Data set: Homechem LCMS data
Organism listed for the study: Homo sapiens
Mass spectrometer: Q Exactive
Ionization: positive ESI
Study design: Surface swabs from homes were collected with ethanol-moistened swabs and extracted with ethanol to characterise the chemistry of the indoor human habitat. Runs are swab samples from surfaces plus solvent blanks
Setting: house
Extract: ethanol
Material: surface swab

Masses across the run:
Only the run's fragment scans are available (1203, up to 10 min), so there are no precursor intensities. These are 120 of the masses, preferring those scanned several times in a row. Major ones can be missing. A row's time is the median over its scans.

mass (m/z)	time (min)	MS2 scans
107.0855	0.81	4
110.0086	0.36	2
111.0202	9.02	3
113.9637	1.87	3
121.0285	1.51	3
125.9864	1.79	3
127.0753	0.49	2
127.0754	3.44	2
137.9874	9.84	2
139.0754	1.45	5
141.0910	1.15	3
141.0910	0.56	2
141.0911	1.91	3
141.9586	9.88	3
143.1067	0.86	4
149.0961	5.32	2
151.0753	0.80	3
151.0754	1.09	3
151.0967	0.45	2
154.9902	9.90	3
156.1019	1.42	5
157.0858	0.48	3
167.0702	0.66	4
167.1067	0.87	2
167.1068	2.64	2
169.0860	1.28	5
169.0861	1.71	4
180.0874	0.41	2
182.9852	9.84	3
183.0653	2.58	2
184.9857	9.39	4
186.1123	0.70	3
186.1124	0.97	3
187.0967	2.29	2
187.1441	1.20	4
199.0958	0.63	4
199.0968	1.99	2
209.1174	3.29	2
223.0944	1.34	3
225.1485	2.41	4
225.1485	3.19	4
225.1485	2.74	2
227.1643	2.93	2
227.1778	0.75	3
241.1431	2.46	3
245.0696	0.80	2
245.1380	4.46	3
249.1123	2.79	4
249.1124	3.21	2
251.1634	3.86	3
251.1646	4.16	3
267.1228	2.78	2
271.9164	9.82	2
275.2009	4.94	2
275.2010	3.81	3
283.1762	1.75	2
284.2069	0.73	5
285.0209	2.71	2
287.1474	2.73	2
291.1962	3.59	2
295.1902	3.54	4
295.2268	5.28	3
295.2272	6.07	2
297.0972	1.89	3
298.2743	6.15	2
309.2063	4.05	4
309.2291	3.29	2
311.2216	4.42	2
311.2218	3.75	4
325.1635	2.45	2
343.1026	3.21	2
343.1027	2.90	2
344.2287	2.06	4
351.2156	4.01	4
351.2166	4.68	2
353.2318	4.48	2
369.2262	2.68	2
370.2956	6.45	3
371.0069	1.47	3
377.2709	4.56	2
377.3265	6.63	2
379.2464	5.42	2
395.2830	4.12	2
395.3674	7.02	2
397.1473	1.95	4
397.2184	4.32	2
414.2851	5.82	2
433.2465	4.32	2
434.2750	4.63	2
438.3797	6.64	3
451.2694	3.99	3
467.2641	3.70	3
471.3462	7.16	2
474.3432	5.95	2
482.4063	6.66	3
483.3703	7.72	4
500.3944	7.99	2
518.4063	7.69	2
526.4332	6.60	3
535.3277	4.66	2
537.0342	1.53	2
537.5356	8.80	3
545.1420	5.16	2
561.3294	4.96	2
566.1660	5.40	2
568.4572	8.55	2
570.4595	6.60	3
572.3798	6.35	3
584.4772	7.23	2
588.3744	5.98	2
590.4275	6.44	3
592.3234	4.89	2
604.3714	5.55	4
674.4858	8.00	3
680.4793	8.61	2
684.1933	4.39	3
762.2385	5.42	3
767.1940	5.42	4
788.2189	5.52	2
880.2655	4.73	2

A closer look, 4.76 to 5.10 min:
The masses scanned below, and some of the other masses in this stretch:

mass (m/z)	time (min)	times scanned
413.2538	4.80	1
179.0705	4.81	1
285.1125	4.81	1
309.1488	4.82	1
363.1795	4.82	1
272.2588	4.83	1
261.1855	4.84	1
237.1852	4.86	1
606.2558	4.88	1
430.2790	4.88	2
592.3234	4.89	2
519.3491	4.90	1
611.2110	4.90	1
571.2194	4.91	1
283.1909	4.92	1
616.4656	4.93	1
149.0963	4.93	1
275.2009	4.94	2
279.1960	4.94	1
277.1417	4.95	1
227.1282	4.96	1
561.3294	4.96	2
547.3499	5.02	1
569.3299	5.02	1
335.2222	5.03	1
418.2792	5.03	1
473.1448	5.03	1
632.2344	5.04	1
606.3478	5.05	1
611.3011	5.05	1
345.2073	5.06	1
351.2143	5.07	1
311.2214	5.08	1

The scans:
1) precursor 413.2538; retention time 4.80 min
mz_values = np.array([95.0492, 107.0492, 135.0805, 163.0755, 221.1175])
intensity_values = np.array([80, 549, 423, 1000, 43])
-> Formula candidates: C22H37O7+ 0.89. Under C22H37O7+: fragment formulas: 221.1175 C13H17O3+, 163.0755 C10H11O2+, 135.0805 C9H11O+, 107.0492 C7H7O+, 95.0492 C6H7O+.

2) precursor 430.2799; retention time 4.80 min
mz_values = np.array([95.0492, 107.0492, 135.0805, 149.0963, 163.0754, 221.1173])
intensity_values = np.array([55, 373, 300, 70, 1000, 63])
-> Tentative composition C22H40NO7+. The call may need more than this one scan.
Peak formulas, by exact mass: 95.0492 C6H7O+ | 107.0492 C7H7O+ | 135.0805 C9H11O+ | 149.0963 C10H13O+ | 163.0754 C10H11O2+ | 221.1173 C13H17O3+

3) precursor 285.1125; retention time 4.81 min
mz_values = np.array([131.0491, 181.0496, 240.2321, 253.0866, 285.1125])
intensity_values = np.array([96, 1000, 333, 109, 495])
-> [M+H]+ of C17H16O4; a weak lead is Flavokawain b, COc1cc(O)c(C(=O)C=Cc2ccccc2)c(OC)c1 or something close to it.
Peak formulas, by exact mass: 131.0491 C9H7O+ | 181.0496 C9H9O4+ | 253.0866 C16H13O3+ | 285.1125 precursor
Candidates for C17H16O4 [M+H]+, with the chance of each: Flavokawain b, COc1cc(O)c(C(=O)C=Cc2ccccc2)c(OC)c1, p=0.18 | Alpinetin Methyl Ether, COc1cc(OC)c2c(c1)OC(c1ccccc1)CC2=O, p=0.09 | 2',4'-dihydroxy-3'-methyl-6'-methoxychalcone, COc1cc(O)c(C)c(O)c1C(=O)C=Cc1ccccc1, p=0.03 | not listed, p=0.70

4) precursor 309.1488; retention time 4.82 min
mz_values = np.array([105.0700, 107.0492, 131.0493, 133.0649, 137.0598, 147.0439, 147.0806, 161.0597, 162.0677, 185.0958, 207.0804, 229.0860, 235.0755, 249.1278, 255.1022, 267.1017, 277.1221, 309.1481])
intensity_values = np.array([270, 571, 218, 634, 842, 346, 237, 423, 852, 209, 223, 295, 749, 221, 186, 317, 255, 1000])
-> The ion is C20H21O3+.
Peak formulas, by exact mass: 105.0700 C8H9+ | 107.0492 C7H7O+ | 131.0493 C9H7O+ | 133.0649 C9H9O+ | 137.0598 C8H9O2+ | 147.0439 C9H7O2+ | 147.0806 C10H11O+ | 161.0597 C10H9O2+ | 162.0677 C10H10O2+• | 185.0958 C13H13O+ | 207.0804 C15H11O+ | 229.0860 C14H13O3+ | 235.0755 C16H11O2+ | 249.1278 C18H17O+ | 255.1022 C16H15O3+ | 267.1017 C17H15O3+ | 277.1221 C19H17O2+ | 309.1481 precursor

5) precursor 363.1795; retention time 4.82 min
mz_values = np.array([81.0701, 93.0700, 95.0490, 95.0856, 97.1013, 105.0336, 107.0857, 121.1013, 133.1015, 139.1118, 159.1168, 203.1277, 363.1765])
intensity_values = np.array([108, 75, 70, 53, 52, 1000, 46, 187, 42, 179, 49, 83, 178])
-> C20H27O6+; most likely C20H26O6 as [M+H]+. No structure assigned.
Peak formulas, by exact mass: 81.0701 C6H9+ | 93.0700 C7H9+ | 95.0490 C6H7O+ | 95.0856 C7H11+ | 97.1013 C7H13+ | 105.0336 C7H5O+ | 107.0857 C8H11+ | 121.1013 C9H13+ | 133.1015 C10H13+ | 139.1118 C9H15O+ | 159.1168 C12H15+ | 203.1277 C10H19O4+ | 363.1765 precursor

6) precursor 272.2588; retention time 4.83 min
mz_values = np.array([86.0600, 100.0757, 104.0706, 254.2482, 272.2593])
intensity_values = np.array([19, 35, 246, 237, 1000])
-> C16H34NO2+; most likely C16H33NO2 as [M+H]+. No structure assigned.
Peak formulas, by exact mass: 86.0600 C4H8NO+ | 100.0757 C5H10NO+ | 104.0706 C4H10NO2+ | 254.2482 C16H32NO+ | 272.2593 precursor
Candidates for C16H33NO2 [M+H]+, with the chance of each: 2-(Dodecyldimethylammonio)acetate, CCCCCCCCCCCC[N+](C)(C)CC(=O)[O-], p=0.45 | 4-dodecyl-4-oxidomorpholin-4-ium, CCCCCCCCCCCC[N+]1([O-])CCOCC1, p=0.06 | not listed, p=0.49

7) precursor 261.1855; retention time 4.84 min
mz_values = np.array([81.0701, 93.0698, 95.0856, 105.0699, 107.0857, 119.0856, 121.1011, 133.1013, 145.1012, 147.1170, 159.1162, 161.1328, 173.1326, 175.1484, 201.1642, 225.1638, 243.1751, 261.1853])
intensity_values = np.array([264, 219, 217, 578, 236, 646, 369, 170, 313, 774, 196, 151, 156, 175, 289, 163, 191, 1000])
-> The ion is C17H25O2+.
Peak formulas, by exact mass: 81.0701 C6H9+ | 93.0698 C7H9+ | 95.0856 C7H11+ | 105.0699 C8H9+ | 107.0857 C8H11+ | 119.0856 C9H11+ | 121.1011 C9H13+ | 133.1013 C10H13+ | 145.1012 C11H13+ | 147.1170 C11H15+ | 159.1162 C12H15+ | 161.1328 C12H17+ | 173.1326 C13H17+ | 175.1484 C13H19+ | 201.1642 C15H21+ | 225.1638 C17H21+ | 243.1751 C17H23O+ | 261.1853 precursor

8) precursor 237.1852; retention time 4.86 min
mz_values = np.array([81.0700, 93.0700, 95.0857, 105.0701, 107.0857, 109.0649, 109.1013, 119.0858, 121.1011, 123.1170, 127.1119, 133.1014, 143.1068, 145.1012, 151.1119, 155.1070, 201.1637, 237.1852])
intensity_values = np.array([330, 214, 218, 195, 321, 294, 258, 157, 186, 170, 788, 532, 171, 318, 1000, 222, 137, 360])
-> The ion is C15H25O2+.
Peak formulas, by exact mass: 81.0700 C6H9+ | 93.0700 C7H9+ | 95.0857 C7H11+ | 105.0701 C8H9+ | 107.0857 C8H11+ | 109.0649 C7H9O+ | 109.1013 C8H13+ | 119.0858 C9H11+ | 121.1011 C9H13+ | 123.1170 C9H15+ | 127.1119 C8H15O+ | 133.1014 C10H13+ | 143.1068 C8H15O2+ | 151.1119 C10H15O+ | 155.1070 C9H15O2+ | 201.1637 C15H21+ | 237.1852 precursor

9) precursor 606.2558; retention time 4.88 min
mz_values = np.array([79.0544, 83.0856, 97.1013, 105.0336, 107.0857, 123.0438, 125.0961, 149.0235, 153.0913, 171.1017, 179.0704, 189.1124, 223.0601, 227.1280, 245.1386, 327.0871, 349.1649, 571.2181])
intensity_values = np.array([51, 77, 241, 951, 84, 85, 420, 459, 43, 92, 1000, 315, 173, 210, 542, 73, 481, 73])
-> C30H40NO12+; most likely C30H36O12 as [M+NH4]+. No structure assigned.
Peak formulas, by exact mass: 79.0544 C6H7+ | 83.0856 C6H11+ | 97.1013 C7H13+ | 105.0336 C7H5O+ | 107.0857 C8H11+ | 123.0438 C7H7O2+ | 125.0961 C8H13O+ | 149.0235 C8H5O3+ | 153.0913 C9H13O2+ | 171.1017 C9H15O3+ | 179.0704 C10H11O3+ | 189.1124 C9H17O4+ | 223.0601 C11H11O5+ | 227.1280 C12H19O4+ | 245.1386 C12H21O5+ | 327.0871 C18H15O6+ | 349.1649 C19H25O6+ | 571.2181 C30H35O11+

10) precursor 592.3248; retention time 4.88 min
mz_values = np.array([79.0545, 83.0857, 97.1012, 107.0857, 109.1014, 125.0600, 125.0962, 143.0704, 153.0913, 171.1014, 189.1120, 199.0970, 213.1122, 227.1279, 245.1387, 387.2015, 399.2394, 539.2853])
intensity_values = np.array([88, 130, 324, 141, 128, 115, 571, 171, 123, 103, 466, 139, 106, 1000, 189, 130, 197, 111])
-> Formula candidates: C28H51NO10P+ 0.67. The first would be C28H50NO10P as [M+H]+. Under C28H51NO10P+: assigned product ions: 399.2394 C21H35O7+, 245.1387 C12H21O5+, 227.1279 C12H19O4+, 213.1122 C11H17O4+, 199.0970 C10H15O4+, 189.1120 C9H17O4+, 171.1014 C9H15O3+, 153.0913 C9H13O2+, 143.0704 C7H11O3+, 125.0962 C8H13O+, 125.0600 C7H9O2+, 109.1014 C8H13+, 107.0857 C8H11+, 97.1012 C7H13+, 83.0857 C6H11+, 79.0545 C6H7+.

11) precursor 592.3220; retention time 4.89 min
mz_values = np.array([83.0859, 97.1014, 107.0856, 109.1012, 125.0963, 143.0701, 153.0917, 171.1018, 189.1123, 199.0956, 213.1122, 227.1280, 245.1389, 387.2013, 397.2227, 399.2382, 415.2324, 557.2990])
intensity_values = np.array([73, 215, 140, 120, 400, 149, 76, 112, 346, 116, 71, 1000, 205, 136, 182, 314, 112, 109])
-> By mass alone: 171.1018 C9H15O3+, 153.0917 C9H13O2+, 143.0701 C7H11O3+, 125.0963 C8H13O+, 109.1012 C8H13+, 107.0856 C8H11+, 97.1014 C7H13+, 83.0859 C6H11+.

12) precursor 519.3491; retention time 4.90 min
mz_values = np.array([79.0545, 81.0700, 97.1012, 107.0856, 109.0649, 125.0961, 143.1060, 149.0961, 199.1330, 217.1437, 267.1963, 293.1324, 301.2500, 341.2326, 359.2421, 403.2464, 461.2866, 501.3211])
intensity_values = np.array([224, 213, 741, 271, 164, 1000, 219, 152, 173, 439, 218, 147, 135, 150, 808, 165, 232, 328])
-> By mass alone: 149.0961 C10H13O+, 125.0961 C8H13O+, 109.0649 C7H9O+, 107.0856 C8H11+, 97.1012 C7H13+, 81.0700 C6H9+, 79.0545 C6H7+.

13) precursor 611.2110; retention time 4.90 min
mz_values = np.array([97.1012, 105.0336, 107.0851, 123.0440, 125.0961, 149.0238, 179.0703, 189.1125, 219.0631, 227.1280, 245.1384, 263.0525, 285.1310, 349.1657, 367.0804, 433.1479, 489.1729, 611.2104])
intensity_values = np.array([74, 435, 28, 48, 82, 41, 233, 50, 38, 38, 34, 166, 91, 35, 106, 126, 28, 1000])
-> Elutes with scan 9, and the two masses fit one molecule, C30H36O12, as [M+NH4]+ there and [M+Na]+ here. So this ion is probably C30H36NaO12+.
Peak formulas, by exact mass: 97.1012 C7H13+ | 105.0336 C7H5O+ | 107.0851 C8H11+ | 123.0440 C7H7O2+ | 125.0961 C8H13O+ | 149.0238 C8H5O3+ | 179.0703 C10H11O3+ | 189.1125 C9H17O4+ | 219.0631 C10H12NaO4+ | 227.1280 C12H19O4+ | 245.1384 C12H21O5+ | 263.0525 C11H12NaO6+ | 285.1310 C12H22NaO6+ | 349.1657 C19H25O6+ | 489.1729 C23H30NaO10+ | 611.2104 precursor
Candidates for C30H36O12 [M+Na]+, with the chance of each: CC(=O)OCC12C(OC(C)=O)C(=O)C3C(OC(C)=O)C1(OC3(C)C)C(C)CC(OC(C)=O)C2OC(=O)c1ccccc1, p=0.07 | CC(=O)OCC12C(OC(=O)c3ccccc3)C(=O)C3C(OC(C)=O)C1(OC3(C)C)C(C)CC(OC(C)=O)C2OC(C)=O, p=0.05 | CC(=O)OCC12C(OC(C)=O)C(=O)C3C(OC(C)=O)C1(OC3(C)C)C(C)CC(OC(=O)c1ccccc1)C2OC(C)=O, p=0.05 | not listed, p=0.83

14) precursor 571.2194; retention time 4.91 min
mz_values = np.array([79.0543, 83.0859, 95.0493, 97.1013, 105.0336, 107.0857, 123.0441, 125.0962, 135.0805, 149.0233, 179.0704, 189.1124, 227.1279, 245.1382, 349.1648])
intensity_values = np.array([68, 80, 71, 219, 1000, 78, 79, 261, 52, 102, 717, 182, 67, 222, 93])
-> Appears at about the same time as scan 9, and together they fit one molecule, C30H36O12, as [M+NH4]+ there and [M+H-H2O]+ here. From this scan alone: By mass alone: 135.0805 C9H11O+, 125.0962 C8H13O+, 123.0441 C7H7O2+, 107.0857 C8H11+, 97.1013 C7H13+, 95.0493 C6H7O+, 83.0859 C6H11+, 79.0543 C6H7+. Formula candidates: C30H35O11+ 0.34; C31H31N4O7+ 0.10.

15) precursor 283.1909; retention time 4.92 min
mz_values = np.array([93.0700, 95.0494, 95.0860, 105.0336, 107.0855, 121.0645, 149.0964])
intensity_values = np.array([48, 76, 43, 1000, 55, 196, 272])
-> Tentative composition C16H27O4+.
Peak formulas, by exact mass: 93.0700 C7H9+ | 95.0494 C6H7O+ | 95.0860 C7H11+ | 105.0336 C7H5O+ | 107.0855 C8H11+ | 121.0645 C8H9O+ | 149.0964 C10H13O+

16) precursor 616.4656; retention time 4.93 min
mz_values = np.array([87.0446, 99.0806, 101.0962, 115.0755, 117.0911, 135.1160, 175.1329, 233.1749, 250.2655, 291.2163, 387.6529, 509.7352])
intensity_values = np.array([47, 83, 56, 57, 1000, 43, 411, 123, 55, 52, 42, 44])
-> [M+NH4]+ of C30H62O11: PPG (10), CC(O)COC(C)COC(C)COC(C)COC(C)COC(C)COC(C)COC(C)COC(C)COC(C)CO, or an isomer much like it.
Peak formulas, by exact mass: 87.0446 C4H7O2+ | 99.0806 C6H11O+ | 101.0962 C6H13O+ | 115.0755 C6H11O2+ | 117.0911 C6H13O2+ | 135.1160 C10H15+ | 175.1329 C9H19O3+ | 233.1749 C12H25O4+ | 291.2163 C15H31O5+
Candidates for C30H62O11 [M+NH4]+, with the chance of each: PPG (10), CC(O)COC(C)COC(C)COC(C)COC(C)COC(C)COC(C)COC(C)COC(C)COC(C)CO, p=0.47 | CC(O)COC(C)COC(C)COC(C)COC(C)COCC(C)OCC(C)OCC(C)OCC(C)OCC(C)O, p=0.10 | not listed, p=0.43

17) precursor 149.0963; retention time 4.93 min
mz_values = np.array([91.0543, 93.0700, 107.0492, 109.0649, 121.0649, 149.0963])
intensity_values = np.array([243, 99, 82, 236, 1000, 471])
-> The ion is C10H13O+.
Peak formulas, by exact mass: 91.0543 C7H7+ | 93.0700 C7H9+ | 107.0492 C7H7O+ | 109.0649 C7H9O+ | 121.0649 C8H9O+ | 149.0963 precursor

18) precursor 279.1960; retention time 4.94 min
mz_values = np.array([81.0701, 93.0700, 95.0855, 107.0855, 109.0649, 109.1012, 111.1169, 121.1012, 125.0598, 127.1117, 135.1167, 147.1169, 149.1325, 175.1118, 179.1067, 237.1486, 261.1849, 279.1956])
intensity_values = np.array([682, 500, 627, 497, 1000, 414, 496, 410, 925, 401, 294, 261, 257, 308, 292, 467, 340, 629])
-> The ion is C17H27O3+.
Peak formulas, by exact mass: 81.0701 C6H9+ | 93.0700 C7H9+ | 95.0855 C7H11+ | 107.0855 C8H11+ | 109.0649 C7H9O+ | 109.1012 C8H13+ | 111.1169 C8H15+ | 121.1012 C9H13+ | 125.0598 C7H9O2+ | 127.1117 C8H15O+ | 135.1167 C10H15+ | 147.1169 C11H15+ | 149.1325 C11H17+ | 175.1118 C12H15O+ | 179.1067 C11H15O2+ | 237.1486 C14H21O3+ | 261.1849 C17H25O2+ | 279.1956 precursor

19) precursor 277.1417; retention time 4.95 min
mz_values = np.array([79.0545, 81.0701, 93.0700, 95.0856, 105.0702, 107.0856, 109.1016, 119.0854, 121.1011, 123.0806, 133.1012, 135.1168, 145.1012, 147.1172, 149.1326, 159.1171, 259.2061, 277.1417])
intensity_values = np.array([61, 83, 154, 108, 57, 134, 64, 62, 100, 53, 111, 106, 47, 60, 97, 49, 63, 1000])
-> C14H22NaO4+; most likely C14H22O4 as [M+Na]+. No structure assigned. A better scan would help confirm this.
Peak formulas, by exact mass: 79.0545 C6H7+ | 81.0701 C6H9+ | 93.0700 C7H9+ | 95.0856 C7H11+ | 105.0702 C8H9+ | 107.0856 C8H11+ | 109.1016 C8H13+ | 119.0854 C9H11+ | 121.1011 C9H13+ | 123.0806 C8H11O+ | 133.1012 C10H13+ | 135.1168 C10H15+ | 145.1012 C11H13+ | 147.1172 C11H15+ | 149.1326 C11H17+ | 159.1171 C12H15+ | 277.1417 precursor

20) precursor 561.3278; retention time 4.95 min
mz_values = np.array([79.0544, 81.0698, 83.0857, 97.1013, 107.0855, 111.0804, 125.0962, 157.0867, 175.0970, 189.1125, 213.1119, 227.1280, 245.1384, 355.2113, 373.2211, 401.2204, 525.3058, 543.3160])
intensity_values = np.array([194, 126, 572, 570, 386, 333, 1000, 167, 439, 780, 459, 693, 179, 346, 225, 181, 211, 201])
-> Tentative composition C28H49O11+.
Peak formulas, by exact mass: 79.0544 C6H7+ | 81.0698 C6H9+ | 83.0857 C6H11+ | 97.1013 C7H13+ | 107.0855 C8H11+ | 111.0804 C7H11O+ | 125.0962 C8H13O+ | 157.0867 C8H13O3+ | 175.0970 C8H15O4+ | 189.1125 C9H17O4+ | 213.1119 C11H17O4+ | 227.1280 C12H19O4+ | 245.1384 C12H21O5+ | 355.2113 C19H31O6+ | 373.2211 C19H33O7+ | 525.3058 C28H45O9+ | 543.3160 C28H47O10+

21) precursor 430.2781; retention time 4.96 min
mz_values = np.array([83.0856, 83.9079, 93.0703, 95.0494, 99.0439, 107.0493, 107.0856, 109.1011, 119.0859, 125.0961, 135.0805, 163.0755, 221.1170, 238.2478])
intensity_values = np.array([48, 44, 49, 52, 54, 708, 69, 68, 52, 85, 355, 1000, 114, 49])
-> Tentative composition C20H41NNaO7+. Another ion of the same compound would help confirm this.
Peak formulas, by exact mass: 83.0856 C6H11+ | 93.0703 C7H9+ | 95.0494 C6H7O+ | 99.0439 C5H7O2+ | 107.0493 C7H7O+ | 107.0856 C8H11+ | 109.1011 C8H13+ | 119.0859 C9H11+ | 125.0961 C8H13O+ | 135.0805 C9H11O+ | 163.0755 C10H11O2+ | 221.1170 C13H17O3+

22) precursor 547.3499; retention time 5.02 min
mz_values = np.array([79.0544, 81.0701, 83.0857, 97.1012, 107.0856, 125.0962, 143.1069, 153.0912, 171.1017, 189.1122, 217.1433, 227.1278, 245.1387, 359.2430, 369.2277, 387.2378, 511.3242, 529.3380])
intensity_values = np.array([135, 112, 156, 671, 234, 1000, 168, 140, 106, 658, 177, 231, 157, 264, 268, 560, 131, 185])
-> C28H51O10+; most likely C28H50O10 as [M+H]+. No structure assigned.
Peak formulas, by exact mass: 79.0544 C6H7+ | 81.0701 C6H9+ | 83.0857 C6H11+ | 97.1012 C7H13+ | 107.0856 C8H11+ | 125.0962 C8H13O+ | 143.1069 C8H15O2+ | 153.0912 C9H13O2+ | 171.1017 C9H15O3+ | 189.1122 C9H17O4+ | 217.1433 C11H21O4+ | 227.1278 C12H19O4+ | 245.1387 C12H21O5+ | 359.2430 C19H35O6+ | 369.2277 C20H33O6+ | 387.2378 C20H35O7+ | 529.3380 C28H49O9+

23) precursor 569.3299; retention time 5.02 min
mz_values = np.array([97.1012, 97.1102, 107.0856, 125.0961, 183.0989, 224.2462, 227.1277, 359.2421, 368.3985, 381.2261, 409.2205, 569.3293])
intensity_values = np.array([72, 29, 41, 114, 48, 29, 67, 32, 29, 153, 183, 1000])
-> Comes out with scan 22, and the two masses fit one molecule, C28H50O10, as [M+H]+ there and [M+Na]+ here. That would make the ion C28H50NaO10+.
Peak formulas, by exact mass: 97.1012 C7H13+ | 107.0856 C8H11+ | 125.0961 C8H13O+ | 183.0989 C8H16NaO3+ | 227.1277 C12H19O4+ | 359.2421 C19H35O6+ | 409.2205 C20H34NaO7+ | 569.3293 precursor

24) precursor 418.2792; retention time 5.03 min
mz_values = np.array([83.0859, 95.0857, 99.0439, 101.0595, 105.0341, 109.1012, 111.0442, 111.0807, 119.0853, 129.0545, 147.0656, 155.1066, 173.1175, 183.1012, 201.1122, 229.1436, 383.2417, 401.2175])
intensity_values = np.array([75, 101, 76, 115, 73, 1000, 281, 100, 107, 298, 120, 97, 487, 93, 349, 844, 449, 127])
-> Tentative composition C21H40NO7+.
Peak formulas, by exact mass: 83.0859 C6H11+ | 95.0857 C7H11+ | 99.0439 C5H7O2+ | 101.0595 C5H9O2+ | 105.0341 C7H5O+ | 109.1012 C8H13+ | 111.0442 C6H7O2+ | 111.0807 C7H11O+ | 119.0853 C9H11+ | 129.0545 C6H9O3+ | 147.0656 C6H11O4+ | 155.1066 C9H15O2+ | 173.1175 C9H17O3+ | 183.1012 C10H15O3+ | 201.1122 C10H17O4+ | 229.1436 C12H21O4+ | 383.2417 C21H35O6+

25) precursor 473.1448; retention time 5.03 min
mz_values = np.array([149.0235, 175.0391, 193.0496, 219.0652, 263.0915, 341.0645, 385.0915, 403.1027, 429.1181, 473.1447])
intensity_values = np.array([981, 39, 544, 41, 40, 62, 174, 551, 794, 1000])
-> Tentative composition C24H25O10+.
Peak formulas, by exact mass: 149.0235 C8H5O3+ | 175.0391 C10H7O3+ | 193.0496 C10H9O4+ | 219.0652 C12H11O4+ | 263.0915 C14H15O5+ | 341.0645 C18H13O7+ | 385.0915 C20H17O8+ | 403.1027 C20H19O9+ | 429.1181 C22H21O9+ | 473.1447 precursor

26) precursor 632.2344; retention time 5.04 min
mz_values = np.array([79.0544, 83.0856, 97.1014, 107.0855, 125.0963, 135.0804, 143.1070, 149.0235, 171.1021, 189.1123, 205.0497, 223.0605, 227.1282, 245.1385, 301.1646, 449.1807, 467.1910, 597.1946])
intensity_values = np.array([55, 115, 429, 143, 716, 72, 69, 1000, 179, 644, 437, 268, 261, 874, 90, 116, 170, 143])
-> Tentative composition C31H38NO13+.
Peak formulas, by exact mass: 79.0544 C6H7+ | 83.0856 C6H11+ | 97.1014 C7H13+ | 107.0855 C8H11+ | 125.0963 C8H13O+ | 135.0804 C9H11O+ | 143.1070 C8H15O2+ | 149.0235 C8H5O3+ | 171.1021 C9H15O3+ | 189.1123 C9H17O4+ | 205.0497 C11H9O4+ | 223.0605 C11H11O5+ | 227.1282 C12H19O4+ | 245.1385 C12H21O5+ | 301.1646 C15H25O6+ | 449.1807 C23H29O9+ | 467.1910 C23H31O10+ | 597.1946 C31H33O12+

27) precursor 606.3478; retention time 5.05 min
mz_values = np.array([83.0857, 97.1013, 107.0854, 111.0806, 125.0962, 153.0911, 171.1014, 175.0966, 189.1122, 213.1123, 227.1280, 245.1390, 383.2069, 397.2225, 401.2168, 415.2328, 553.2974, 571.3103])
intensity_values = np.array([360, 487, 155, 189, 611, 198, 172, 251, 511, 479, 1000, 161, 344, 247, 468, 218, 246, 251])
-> Tentative composition C29H52NO12+.
Peak formulas, by exact mass: 83.0857 C6H11+ | 97.1013 C7H13+ | 107.0854 C8H11+ | 111.0806 C7H11O+ | 125.0962 C8H13O+ | 153.0911 C9H13O2+ | 171.1014 C9H15O3+ | 175.0966 C8H15O4+ | 189.1122 C9H17O4+ | 213.1123 C11H17O4+ | 227.1280 C12H19O4+ | 245.1390 C12H21O5+ | 383.2069 C20H31O7+ | 397.2225 C21H33O7+ | 401.2168 C20H33O8+ | 415.2328 C21H35O8+ | 571.3103 C29H47O11+

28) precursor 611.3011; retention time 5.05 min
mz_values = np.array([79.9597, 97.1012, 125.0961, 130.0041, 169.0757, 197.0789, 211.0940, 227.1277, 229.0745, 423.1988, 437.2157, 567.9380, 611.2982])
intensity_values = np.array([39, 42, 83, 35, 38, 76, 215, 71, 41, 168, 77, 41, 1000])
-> By mass alone: 125.0961 C8H13O+, 97.1012 C7H13+.

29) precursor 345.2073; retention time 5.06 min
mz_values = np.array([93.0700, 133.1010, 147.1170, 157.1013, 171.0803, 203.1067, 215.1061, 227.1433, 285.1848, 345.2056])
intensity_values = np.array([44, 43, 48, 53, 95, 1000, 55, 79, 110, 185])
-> C21H29O4+; most likely C21H28O4 as [M+H]+. No structure assigned.
Peak formulas, by exact mass: 93.0700 C7H9+ | 133.1010 C10H13+ | 147.1170 C11H15+ | 157.1013 C12H13+ | 171.0803 C12H11O+ | 203.1067 C13H15O2+ | 215.1061 C14H15O2+ | 227.1433 C16H19O+ | 285.1848 C19H25O2+ | 345.2056 precursor
Candidates for C21H28O4 [M+H]+, with the chance of each: Methyl 15-hydroxy-7-oxodehydroabietate, COC(=O)C1(C)CCCC2(C)c3ccc(C(C)(C)O)cc3C(=O)CC12, p=0.28 | COC(=O)C1(C)CCCC2(C)c3cc(OC)c(C(C)=O)cc3CCC12, p=0.10 | not listed, p=0.62

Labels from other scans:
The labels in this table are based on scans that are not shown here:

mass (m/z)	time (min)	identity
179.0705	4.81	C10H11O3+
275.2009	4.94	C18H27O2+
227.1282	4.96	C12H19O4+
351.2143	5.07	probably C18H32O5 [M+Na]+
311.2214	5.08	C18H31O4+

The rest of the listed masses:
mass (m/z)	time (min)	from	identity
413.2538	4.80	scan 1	not assigned
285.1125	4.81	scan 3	tentatively Flavokawain b or an isomer, C17H16O4 [M+H]+
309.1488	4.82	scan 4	C20H21O3+
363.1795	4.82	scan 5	probably C20H26O6 [M+H]+
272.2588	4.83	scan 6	probably C16H33NO2 [M+H]+
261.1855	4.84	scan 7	C17H25O2+
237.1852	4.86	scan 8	C15H25O2+
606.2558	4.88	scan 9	probably C30H36O12 [M+NH4]+
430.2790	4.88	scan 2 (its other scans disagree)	tentatively C22H40NO7+
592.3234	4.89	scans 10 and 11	not assigned
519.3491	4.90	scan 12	not assigned
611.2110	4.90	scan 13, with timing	probably [M+Na]+ of the molecule that gives 606.2558 (C30H36O12)
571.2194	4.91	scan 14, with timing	probably [M+H-H2O]+ of the molecule that gives 606.2558 (C30H36O12)
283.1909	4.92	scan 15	tentatively C16H27O4+
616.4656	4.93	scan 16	PPG (10) or an isomer, C30H62O11 [M+NH4]+, usually a lab contaminant
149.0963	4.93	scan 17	C10H13O+
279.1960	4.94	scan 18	C17H27O3+
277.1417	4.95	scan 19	probably C14H22O4 [M+Na]+
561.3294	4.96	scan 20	tentatively C28H49O11+
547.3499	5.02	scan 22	probably C28H50O10 [M+H]+
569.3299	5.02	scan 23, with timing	probably [M+Na]+ of the molecule that gives 547.3499 (C28H50O10)
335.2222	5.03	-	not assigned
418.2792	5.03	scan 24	tentatively C21H40NO7+
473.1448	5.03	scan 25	tentatively C24H25O10+
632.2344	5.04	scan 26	tentatively C31H38NO13+
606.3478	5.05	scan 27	tentatively C29H52NO12+
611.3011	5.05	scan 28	not assigned
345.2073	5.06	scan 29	probably C21H28O4 [M+H]+

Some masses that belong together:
- At 4.88 min, 3 masses probably come from one molecule, C30H36O12: 606.2558 [M+NH4]+, 611.2110 [M+Na]+ and 571.2194 [M+H-H2O]+.
- At 5.02 min, 2 masses probably come from one molecule, C28H50O10: 547.3499 [M+H]+ and 569.3299 [M+Na]+.